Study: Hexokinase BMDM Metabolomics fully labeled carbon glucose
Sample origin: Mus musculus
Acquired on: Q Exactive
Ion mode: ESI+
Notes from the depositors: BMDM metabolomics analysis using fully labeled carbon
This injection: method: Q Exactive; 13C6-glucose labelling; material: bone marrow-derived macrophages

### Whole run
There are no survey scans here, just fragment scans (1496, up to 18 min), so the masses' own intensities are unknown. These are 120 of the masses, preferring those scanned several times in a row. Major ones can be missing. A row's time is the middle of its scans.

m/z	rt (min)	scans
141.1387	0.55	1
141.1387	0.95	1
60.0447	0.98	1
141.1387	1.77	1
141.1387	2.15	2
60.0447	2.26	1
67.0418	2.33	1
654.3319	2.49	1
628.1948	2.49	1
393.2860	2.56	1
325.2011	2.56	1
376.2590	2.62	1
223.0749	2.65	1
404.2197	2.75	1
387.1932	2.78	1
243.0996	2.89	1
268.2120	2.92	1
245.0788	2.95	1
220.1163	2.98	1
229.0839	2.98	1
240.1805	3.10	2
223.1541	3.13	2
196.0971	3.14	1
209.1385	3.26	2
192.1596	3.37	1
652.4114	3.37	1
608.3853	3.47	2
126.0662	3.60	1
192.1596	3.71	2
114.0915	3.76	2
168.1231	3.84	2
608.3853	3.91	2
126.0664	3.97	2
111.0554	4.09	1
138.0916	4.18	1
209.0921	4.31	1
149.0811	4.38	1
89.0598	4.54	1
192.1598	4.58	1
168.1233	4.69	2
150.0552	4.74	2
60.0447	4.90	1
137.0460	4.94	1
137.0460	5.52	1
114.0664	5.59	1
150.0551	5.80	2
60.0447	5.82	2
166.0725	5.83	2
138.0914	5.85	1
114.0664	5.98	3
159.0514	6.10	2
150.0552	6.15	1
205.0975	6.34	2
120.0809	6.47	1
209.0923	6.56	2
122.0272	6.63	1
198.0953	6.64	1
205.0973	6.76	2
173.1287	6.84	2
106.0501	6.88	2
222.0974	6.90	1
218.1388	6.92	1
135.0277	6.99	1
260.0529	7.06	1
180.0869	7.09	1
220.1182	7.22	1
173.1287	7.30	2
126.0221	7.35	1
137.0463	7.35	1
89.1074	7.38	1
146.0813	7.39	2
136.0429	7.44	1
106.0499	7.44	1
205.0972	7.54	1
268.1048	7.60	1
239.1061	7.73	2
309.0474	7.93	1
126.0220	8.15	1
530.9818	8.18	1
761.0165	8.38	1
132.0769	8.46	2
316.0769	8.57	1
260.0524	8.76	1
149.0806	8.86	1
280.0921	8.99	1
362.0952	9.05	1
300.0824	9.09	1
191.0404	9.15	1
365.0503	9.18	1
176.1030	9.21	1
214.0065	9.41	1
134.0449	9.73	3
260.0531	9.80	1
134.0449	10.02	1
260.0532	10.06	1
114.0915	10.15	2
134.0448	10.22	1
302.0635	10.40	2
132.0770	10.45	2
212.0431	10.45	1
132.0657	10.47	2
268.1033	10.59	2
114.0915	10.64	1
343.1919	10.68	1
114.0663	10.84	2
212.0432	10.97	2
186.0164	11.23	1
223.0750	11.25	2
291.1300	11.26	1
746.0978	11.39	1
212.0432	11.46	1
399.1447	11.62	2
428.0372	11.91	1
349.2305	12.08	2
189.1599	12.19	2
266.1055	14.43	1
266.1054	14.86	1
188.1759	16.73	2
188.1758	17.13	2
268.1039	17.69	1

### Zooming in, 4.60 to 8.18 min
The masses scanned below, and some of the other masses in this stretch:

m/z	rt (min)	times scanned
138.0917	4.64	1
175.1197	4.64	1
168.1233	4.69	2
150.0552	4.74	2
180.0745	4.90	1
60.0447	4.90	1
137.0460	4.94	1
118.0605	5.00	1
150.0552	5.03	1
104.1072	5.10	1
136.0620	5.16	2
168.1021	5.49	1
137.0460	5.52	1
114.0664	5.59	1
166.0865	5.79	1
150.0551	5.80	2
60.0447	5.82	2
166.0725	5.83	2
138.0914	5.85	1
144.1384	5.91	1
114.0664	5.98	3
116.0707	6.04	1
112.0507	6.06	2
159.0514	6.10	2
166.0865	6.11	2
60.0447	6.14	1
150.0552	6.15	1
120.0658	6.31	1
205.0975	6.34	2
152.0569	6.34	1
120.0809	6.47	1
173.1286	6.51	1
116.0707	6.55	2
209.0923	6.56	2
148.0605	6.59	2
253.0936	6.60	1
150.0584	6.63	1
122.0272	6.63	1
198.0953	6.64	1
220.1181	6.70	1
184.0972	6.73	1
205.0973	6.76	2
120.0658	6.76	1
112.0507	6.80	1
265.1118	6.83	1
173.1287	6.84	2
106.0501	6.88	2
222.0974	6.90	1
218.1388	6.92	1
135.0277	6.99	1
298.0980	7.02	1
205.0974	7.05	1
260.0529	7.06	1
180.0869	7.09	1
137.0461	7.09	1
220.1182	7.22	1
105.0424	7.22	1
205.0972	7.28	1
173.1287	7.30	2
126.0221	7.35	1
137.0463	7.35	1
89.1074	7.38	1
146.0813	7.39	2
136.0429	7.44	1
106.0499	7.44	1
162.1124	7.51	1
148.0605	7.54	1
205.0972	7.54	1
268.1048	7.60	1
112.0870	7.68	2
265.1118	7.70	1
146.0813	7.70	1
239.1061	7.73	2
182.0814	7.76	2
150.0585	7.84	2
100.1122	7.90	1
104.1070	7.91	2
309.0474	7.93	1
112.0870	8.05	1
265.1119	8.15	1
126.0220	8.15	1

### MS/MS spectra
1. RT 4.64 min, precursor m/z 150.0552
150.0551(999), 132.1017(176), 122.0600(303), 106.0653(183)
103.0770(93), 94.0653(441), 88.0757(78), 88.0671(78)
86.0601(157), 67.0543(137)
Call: Fragments: 122.0600 C7H8NO+, 106.0653 C7H8N+, 94.0653 C6H8N+. The ion is C8H8NO2+.
Candidates for C8H9NO3 [M+H-H2O]+, with the chance of each:
Pyridoxal, Cc1ncc(CO)c(C=O)c1O 0.36
not listed 0.64

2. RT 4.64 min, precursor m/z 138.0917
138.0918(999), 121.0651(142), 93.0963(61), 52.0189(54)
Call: Ion C8H12NO+, likely [M+H]+ of C8H11NO; structure open.
Candidates for C8H11NO [M+H]+, with the chance of each:
Tyramine, NCCc1ccc(O)cc1 0.27
not listed 0.73

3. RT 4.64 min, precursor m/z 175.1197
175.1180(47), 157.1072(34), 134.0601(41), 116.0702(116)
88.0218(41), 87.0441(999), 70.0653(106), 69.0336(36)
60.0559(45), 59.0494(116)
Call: Assigned ions: 116.0702 C5H10NO2+, 87.0441 C4H7O2+, 70.0653 C4H8N+, 59.0494 C3H7O+. Ion C6H15N4O2+, likely [M+H]+ of C6H14N4O2; structure open.
Candidates for C6H14N4O2 [M+H]+, with the chance of each:
Arginine, NC(N)=NCCCC(N)C(=O)O 0.23
not listed 0.77

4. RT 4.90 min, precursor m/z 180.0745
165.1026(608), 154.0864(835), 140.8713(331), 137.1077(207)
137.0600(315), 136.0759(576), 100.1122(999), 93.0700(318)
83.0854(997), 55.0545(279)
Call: Ion formula probably C6H11N3NaO2+. Another ion of the same compound would help confirm this. Much of the strong signal is not assigned to this ion.

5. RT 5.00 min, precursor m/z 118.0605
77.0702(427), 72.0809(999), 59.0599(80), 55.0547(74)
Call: Unknown.

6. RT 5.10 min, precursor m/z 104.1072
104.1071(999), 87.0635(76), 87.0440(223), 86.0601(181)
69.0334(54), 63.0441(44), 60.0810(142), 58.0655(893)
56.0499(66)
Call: Mass differences fit C2H6O to 58.0655. Likely Choline, C[N+](C)(C)CCO or a close isomer (C5H14NO, [M]+). Likely class: Organonitrogen compounds.
Candidates for C5H14NO [M]+, with the chance of each:
Choline, C[N+](C)(C)CCO 0.47
not listed 0.53

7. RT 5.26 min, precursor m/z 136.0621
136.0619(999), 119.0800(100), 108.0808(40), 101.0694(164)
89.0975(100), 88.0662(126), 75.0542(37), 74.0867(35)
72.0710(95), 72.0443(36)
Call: Ion formula probably C5H6N5+.

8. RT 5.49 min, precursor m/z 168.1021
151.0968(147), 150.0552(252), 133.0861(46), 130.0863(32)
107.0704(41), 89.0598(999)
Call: The ion is C9H14NO2+.

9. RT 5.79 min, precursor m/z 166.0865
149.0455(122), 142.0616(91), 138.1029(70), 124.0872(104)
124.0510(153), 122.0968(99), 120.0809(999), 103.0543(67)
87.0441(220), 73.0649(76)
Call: Ion C9H12NO2+, likely [M+H]+ of C9H11NO2; structure open.
Candidates for C9H11NO2 [M+H]+, with the chance of each:
Phenylalanine, NC(Cc1ccccc1)C(=O)O 0.09
Atrolactamide, CC(O)(C(N)=O)c1ccccc1 0.03
not listed 0.88

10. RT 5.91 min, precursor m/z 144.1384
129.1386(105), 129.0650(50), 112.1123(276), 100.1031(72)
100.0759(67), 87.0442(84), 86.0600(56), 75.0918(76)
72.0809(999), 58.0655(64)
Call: Peaks explained: 112.1123 C7H14N+, 100.0759 C5H10NO+, 72.0809 C4H10N+, 58.0655 C3H8N+. The ion is C8H18NO+.

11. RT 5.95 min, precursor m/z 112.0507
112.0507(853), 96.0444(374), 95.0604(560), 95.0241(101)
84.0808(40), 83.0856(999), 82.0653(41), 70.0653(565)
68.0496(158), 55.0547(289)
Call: Mass differences fit NH3 to 95.0241. Ion C4H6N3O+, likely [M+H]+ of C4H5N3O; structure open.

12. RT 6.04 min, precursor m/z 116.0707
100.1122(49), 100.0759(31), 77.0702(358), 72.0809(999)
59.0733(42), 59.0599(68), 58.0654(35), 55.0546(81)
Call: The ion is C5H10NO2+.

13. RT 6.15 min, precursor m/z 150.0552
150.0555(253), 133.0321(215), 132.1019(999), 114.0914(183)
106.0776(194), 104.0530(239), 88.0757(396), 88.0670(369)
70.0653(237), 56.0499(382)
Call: Ion formula probably C8H8NO2+.

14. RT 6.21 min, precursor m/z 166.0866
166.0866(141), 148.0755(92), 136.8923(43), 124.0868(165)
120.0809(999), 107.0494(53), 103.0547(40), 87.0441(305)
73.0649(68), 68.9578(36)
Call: Mass differences fit CH2O2 to 120.0809. Tentatively Phenylalanine, NC(Cc1ccccc1)C(=O)O or a related isomer (C9H11NO2, [M+H]+).
Candidates for C9H11NO2 [M+H]+, with the chance of each:
Phenylalanine, NC(Cc1ccccc1)C(=O)O 0.45
not listed 0.55

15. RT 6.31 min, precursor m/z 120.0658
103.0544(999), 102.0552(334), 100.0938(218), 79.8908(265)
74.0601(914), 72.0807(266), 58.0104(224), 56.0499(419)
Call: Mass differences fit H2O to 102.0552, CH2O2 to 74.0601, CH2O2 + H2O to 56.0499. Tentatively threonine, CC(O)C(N)C(=O)O (C4H9NO3, [M+H]+).

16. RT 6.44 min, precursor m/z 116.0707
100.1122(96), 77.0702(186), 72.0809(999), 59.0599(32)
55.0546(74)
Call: The ion is C5H10NO2+.

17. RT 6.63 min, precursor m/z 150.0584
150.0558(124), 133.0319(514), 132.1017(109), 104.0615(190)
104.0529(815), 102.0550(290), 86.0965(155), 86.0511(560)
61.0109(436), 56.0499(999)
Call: Mass differences fit NH3 to 133.0319, CH2O2 to 104.0529, CH4S to 102.0550. [M+H]+ of C5H11NO2S, probably Methionine, CSCCC(N)C(=O)O.
Candidates for C5H11NO2S [M+H]+, with the chance of each:
Methionine, CSCCC(N)C(=O)O 0.73
not listed 0.27

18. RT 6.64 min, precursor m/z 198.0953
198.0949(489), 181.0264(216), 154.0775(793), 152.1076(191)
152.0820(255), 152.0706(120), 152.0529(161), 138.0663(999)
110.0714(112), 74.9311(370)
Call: Mass differences fit C2H6O to 152.0529.

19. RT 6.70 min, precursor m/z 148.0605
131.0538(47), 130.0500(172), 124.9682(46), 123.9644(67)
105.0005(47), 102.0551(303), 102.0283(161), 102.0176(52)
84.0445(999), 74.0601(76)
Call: Fragment formulas: 102.0551 C4H8NO2+, 84.0445 C4H6NO+. C5H9NO4, [M+H]+: glutamic acid or an isomer (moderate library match). NC(CCC(=O)O)C(=O)O. Class: Carboxylic acids and derivatives.

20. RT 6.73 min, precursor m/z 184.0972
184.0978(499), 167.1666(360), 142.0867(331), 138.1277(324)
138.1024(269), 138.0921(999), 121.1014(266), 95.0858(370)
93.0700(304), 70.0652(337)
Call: Mass differences fit C2H2O to 142.0867, CH2O2 to 138.0921. Ion C9H14NO3+, likely [M+H]+ of C9H13NO3; structure open.

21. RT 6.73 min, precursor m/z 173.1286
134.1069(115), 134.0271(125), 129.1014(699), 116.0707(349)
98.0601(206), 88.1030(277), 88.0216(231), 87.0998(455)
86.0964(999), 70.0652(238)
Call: The ion is C8H17N2O2+.

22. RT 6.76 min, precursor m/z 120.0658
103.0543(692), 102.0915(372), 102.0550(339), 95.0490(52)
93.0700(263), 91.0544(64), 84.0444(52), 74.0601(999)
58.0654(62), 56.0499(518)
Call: Ion C4H10NO3+, likely [M+H]+ of C4H9NO3; structure open. Likely class: Carboxylic acids and derivatives.
Candidates for C4H9NO3 [M+H]+, with the chance of each:
threonine, CC(O)C(N)C(=O)O 0.36
O=C(O)CNCCO 0.07
not listed 0.57

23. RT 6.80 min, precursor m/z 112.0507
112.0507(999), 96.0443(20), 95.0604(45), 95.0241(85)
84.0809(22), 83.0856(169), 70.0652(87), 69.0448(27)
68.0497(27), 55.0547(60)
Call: Mass differences fit NH3 to 95.0241, HNCO to 69.0448. Assigned ions: 95.0241 C4H3N2O+, 69.0448 C3H5N2+. The ion is C4H6N3O+.

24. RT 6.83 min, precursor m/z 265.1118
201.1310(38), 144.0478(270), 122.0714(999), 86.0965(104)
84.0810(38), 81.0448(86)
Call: Peaks explained: 144.0478 C6H10NOS+, 122.0714 C6H8N3+, 86.0965 C5H12N+, 81.0448 C4H5N2+. The ion is C12H17N4OS+. Likely class: Diazines.

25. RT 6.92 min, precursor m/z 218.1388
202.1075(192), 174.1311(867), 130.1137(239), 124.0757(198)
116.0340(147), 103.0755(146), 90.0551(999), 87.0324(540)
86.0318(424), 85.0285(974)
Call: The ion is C10H20NO4+.

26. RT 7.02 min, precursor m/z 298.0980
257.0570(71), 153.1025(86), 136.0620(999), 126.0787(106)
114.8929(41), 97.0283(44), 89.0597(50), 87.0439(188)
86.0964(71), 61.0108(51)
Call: Peaks explained: 153.1025 C8H13N2O+, 136.0620 C5H6N5+, 87.0439 C4H7O2+. [M+H]+ of C11H15N5O3S: 5'-methylthioadenosine, CSCC1OC(n2cnc3c(N)ncnc32)C(O)C1O, or an isomer much like it. Likely class: 5'-deoxyribonucleosides.
Candidates for C11H15N5O3S [M+H]+, with the chance of each:
5'-methylthioadenosine, CSCC1OC(n2cnc3c(N)ncnc32)C(O)C1O 0.45
not listed 0.55

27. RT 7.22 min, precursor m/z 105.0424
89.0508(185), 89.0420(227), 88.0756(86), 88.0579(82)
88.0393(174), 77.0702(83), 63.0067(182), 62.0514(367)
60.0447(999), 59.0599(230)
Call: Small ions: 88.0393 C3H6NO2+, 60.0447 C2H6NO+.

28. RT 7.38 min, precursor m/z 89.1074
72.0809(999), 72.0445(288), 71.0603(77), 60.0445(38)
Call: Ion C4H13N2+, likely [M+H]+ of C4H12N2; structure open. Likely class: Organonitrogen compounds.
Candidates for C4H12N2 [M+H]+, with the chance of each:
Putrescine, NCCCCN 0.28
N'-methylpropane-1,3-diamine, CNCCCN 0.04
1,1-Dimethylethylenediamine, CN(C)CCN 0.03
not listed 0.65

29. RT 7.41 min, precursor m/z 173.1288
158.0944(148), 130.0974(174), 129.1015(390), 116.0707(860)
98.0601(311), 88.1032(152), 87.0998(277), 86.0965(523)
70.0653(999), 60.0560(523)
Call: The ion is C8H17N2O2+.

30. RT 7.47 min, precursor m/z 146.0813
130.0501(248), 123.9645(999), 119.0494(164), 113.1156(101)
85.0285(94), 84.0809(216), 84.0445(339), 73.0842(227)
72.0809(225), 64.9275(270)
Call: Mass differences fit C2H2O3 to 72.0809. The ion is C6H12NO3+. Much of the strong signal is not assigned to this ion.

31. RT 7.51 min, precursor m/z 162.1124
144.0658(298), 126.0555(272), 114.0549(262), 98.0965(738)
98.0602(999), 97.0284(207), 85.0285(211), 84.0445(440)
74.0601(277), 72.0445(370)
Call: The ion is C7H16NO3+.

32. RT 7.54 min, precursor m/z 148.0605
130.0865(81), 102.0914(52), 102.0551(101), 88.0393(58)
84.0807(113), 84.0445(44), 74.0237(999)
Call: Ion C5H10NO4+, likely [M+H]+ of C5H9NO4; structure open. Likely class: Carboxylic acids and derivatives.
Candidates for C5H9NO4 [M+H]+, with the chance of each:
threo-beta-Methylaspartic acid, CC(C(=O)O)C(N)C(=O)O 0.49
5-Hydroxy-4-oxo-norvaline, NC(CC(=O)CO)C(=O)O 0.22
2-amino-4-hydroxy-3-oxopentanoic acid, CC(O)C(=O)C(N)C(=O)O 0.11
COC(=O)CC(N)C(=O)O 0.10
not listed 0.08

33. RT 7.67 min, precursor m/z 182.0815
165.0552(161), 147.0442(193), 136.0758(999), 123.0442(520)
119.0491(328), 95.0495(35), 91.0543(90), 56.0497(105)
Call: [M+H]+, C9H11NO3, NC(Cc1ccc(O)cc1)C(=O)O, Tyrosine [level 2]. Belongs to Organic acids and derivatives / Carboxylic acids and derivatives.

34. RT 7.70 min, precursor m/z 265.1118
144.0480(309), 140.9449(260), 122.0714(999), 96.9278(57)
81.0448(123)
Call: The ion is C12H17N4OS+. Likely class: Diazines.

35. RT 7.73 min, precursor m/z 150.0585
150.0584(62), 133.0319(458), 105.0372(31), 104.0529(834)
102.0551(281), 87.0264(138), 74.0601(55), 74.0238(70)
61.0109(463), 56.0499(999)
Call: [M+H]+, C5H11NO2S, CSCCC(N)C(=O)O, Methionine [level 2]. Compound class: Organic acids and derivatives / Carboxylic acids and derivatives.

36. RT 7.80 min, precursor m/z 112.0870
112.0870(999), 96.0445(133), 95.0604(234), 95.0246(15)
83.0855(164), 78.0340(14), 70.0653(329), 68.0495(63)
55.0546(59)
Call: Ion C5H10N3+, likely [M+H]+ of C5H9N3; structure open.
Candidates for C5H9N3 [M+H]+, with the chance of each:
2,5-dihydropyrrole-1-carboximidamide, N=C(N)N1CC=CC1 0.23
5-imino-3,4-dihydro-2H-pyridin-6-amine, N=C1CCCN=C1N 0.13
6-methyl-4,5-dihydropyrimidin-2-amine, CC1=NC(N)=NCC1 0.07
not listed 0.57

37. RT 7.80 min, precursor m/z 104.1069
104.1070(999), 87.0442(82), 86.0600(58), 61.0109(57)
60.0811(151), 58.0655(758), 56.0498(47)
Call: Peaks explained: 60.0811 C3H10N+, 58.0655 C3H8N+, 56.0498 C3H6N+. The ion is C5H14NO+. Likely class: Organonitrogen compounds.

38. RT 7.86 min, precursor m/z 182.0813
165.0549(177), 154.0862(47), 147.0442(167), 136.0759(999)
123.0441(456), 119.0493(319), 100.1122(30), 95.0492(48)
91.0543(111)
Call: The precursor loses H3N (ammonia) to 165.0549, CH2O2 (formic acid (or H2O + CO)) to 136.0759. Diagnostic: 136.0759 tyrosine immonium, 91.0543 benzyl/tropylium. [M+H]+, C9H11NO3, NC(Cc1ccc(O)cc1)C(=O)O, Tyrosine [level 2] A positional isomer or stereoisomer could give the same spectrum. Compound class: Organic acids and derivatives > Carboxylic acids and derivatives.

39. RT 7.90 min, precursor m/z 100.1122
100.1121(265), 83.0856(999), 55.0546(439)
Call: Fragment formulas: 83.0856 C6H11+, 55.0546 C4H7+. The ion is C6H14N+.

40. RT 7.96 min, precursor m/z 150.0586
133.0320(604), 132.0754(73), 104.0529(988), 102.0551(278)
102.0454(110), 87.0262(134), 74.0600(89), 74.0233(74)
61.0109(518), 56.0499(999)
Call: C5H11NO2S, seen as [M+H]+. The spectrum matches Methionine, O=C(O)C(N)CCSC (MSI level 2). Class: Carboxylic acids and derivatives.

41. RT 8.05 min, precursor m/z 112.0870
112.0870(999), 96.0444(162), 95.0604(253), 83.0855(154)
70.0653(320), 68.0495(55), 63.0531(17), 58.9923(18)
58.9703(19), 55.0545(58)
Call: Ion C5H10N3+, likely [M+H]+ of C5H9N3; structure open.
Candidates for C5H9N3 [M+H]+, with the chance of each:
2,5-dihydropyrrole-1-carboximidamide, N=C(N)N1CC=CC1 0.23
5-imino-3,4-dihydro-2H-pyridin-6-amine, N=C1CCCN=C1N 0.13
6-methyl-4,5-dihydropyrimidin-2-amine, CC1=NC(N)=NCC1 0.07
not listed 0.57

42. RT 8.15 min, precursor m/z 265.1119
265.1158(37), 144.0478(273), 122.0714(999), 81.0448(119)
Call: Assigned product ions: 144.0478 C6H10NOS+, 122.0714 C6H8N3+. The ion is C12H17N4OS+. Likely class: Diazines.

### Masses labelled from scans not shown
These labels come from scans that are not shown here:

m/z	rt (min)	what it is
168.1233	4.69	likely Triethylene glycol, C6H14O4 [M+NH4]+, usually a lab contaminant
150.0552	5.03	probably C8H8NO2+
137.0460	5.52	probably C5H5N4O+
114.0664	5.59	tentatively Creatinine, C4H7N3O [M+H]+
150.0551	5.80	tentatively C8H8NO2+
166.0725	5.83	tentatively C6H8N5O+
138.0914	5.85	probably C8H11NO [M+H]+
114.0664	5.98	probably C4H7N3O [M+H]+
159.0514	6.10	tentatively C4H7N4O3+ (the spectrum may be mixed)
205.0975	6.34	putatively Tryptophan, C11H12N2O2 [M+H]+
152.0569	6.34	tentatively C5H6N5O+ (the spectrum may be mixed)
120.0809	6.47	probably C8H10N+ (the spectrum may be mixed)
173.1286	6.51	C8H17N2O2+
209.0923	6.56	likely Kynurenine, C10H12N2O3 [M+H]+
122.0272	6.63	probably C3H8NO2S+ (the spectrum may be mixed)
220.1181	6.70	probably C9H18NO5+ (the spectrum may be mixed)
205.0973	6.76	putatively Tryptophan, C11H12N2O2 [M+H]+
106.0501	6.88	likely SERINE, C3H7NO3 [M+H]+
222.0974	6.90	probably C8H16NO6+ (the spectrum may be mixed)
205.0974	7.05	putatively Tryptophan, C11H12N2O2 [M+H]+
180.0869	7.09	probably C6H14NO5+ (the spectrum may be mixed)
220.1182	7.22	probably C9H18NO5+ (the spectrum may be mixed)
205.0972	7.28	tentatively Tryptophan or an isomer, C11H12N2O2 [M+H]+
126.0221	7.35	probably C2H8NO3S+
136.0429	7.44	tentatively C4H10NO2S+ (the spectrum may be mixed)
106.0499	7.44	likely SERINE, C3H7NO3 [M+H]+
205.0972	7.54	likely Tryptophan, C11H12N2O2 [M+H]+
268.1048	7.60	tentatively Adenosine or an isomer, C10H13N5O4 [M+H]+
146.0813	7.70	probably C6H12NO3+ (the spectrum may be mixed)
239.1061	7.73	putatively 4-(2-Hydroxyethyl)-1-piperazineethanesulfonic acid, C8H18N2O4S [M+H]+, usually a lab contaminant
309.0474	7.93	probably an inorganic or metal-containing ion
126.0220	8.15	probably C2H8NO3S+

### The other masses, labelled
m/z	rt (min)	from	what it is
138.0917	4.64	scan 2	probably C8H11NO [M+H]+
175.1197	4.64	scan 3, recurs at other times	probably C6H14N4O2 [M+H]+ (perhaps background, or a peak's tail)
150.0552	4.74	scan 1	C8H8NO2+
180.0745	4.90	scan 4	tentatively C6H11N3NaO2+ (the spectrum may be mixed)
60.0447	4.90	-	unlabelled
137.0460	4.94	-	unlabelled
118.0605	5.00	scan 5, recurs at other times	unlabelled (perhaps background, or a peak's tail)
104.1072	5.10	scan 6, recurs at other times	likely Choline or an isomer, C5H14NO [M]+ (perhaps background, or a peak's tail)
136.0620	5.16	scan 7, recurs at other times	tentatively C5H6N5+ (perhaps background, or a peak's tail)
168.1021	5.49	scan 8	C9H14NO2+
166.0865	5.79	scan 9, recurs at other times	probably C9H11NO2 [M+H]+ (perhaps background, or a peak's tail)
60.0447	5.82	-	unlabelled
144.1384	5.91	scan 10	C8H18NO+
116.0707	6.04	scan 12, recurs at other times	C5H10NO2+ (perhaps background, or a peak's tail)
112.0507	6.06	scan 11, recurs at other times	probably C4H5N3O [M+H]+ (perhaps background, or a peak's tail)
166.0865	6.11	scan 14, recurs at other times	tentatively Phenylalanine or an isomer, C9H11NO2 [M+H]+ (perhaps background, or a peak's tail)
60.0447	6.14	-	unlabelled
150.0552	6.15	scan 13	tentatively C8H8NO2+
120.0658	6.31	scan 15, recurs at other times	tentatively threonine, C4H9NO3 [M+H]+ (perhaps background, or a peak's tail)
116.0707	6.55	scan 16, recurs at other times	C5H10NO2+ (perhaps background, or a peak's tail)
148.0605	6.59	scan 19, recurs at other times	tentatively glutamic acid or an isomer, C5H9NO4 [M+H]+ (perhaps background, or a peak's tail)
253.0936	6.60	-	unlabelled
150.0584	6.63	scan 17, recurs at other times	likely Methionine, C5H11NO2S [M+H]+ (perhaps background, or a peak's tail)
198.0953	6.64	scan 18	unlabelled
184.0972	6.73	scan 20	probably C9H13NO3 [M+H]+
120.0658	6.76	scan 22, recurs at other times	probably C4H9NO3 [M+H]+ (perhaps background, or a peak's tail)
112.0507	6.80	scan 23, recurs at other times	probably C4H6N3O+ (perhaps background, or a peak's tail)
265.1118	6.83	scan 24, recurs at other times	C12H17N4OS+ (perhaps background, or a peak's tail)
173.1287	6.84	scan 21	C8H17N2O2+
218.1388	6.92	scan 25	C10H20NO4+
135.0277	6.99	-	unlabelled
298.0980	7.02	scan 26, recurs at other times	5'-methylthioadenosine or an isomer, C11H15N5O3S [M+H]+ (perhaps background, or a peak's tail)
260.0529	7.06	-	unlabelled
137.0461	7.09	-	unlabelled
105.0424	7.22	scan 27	unlabelled
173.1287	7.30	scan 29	C8H17N2O2+
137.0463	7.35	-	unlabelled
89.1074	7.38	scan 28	probably C4H12N2 [M+H]+
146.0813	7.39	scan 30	probably C6H12NO3+ (the spectrum may be mixed)
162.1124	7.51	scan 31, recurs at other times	C7H16NO3+ (perhaps background, or a peak's tail)
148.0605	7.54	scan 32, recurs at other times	probably C5H9NO4 [M+H]+ (perhaps background, or a peak's tail)
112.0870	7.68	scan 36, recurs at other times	probably C5H9N3 [M+H]+ (perhaps background, or a peak's tail)
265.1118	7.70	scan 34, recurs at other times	C12H17N4OS+ (perhaps background, or a peak's tail)
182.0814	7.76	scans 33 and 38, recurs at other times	putatively Tyrosine, C9H11NO3 [M+H]+ (perhaps background, or a peak's tail)
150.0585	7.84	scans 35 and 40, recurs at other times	putatively Methionine, C5H11NO2S [M+H]+ (perhaps background, or a peak's tail)
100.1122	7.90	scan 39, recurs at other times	C6H14N+ (perhaps background, or a peak's tail)
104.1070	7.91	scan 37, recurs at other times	C5H14NO+ (perhaps background, or a peak's tail)
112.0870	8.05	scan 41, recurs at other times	probably C5H9N3 [M+H]+ (perhaps background, or a peak's tail)
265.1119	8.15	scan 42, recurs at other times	C12H17N4OS+ (perhaps background, or a peak's tail)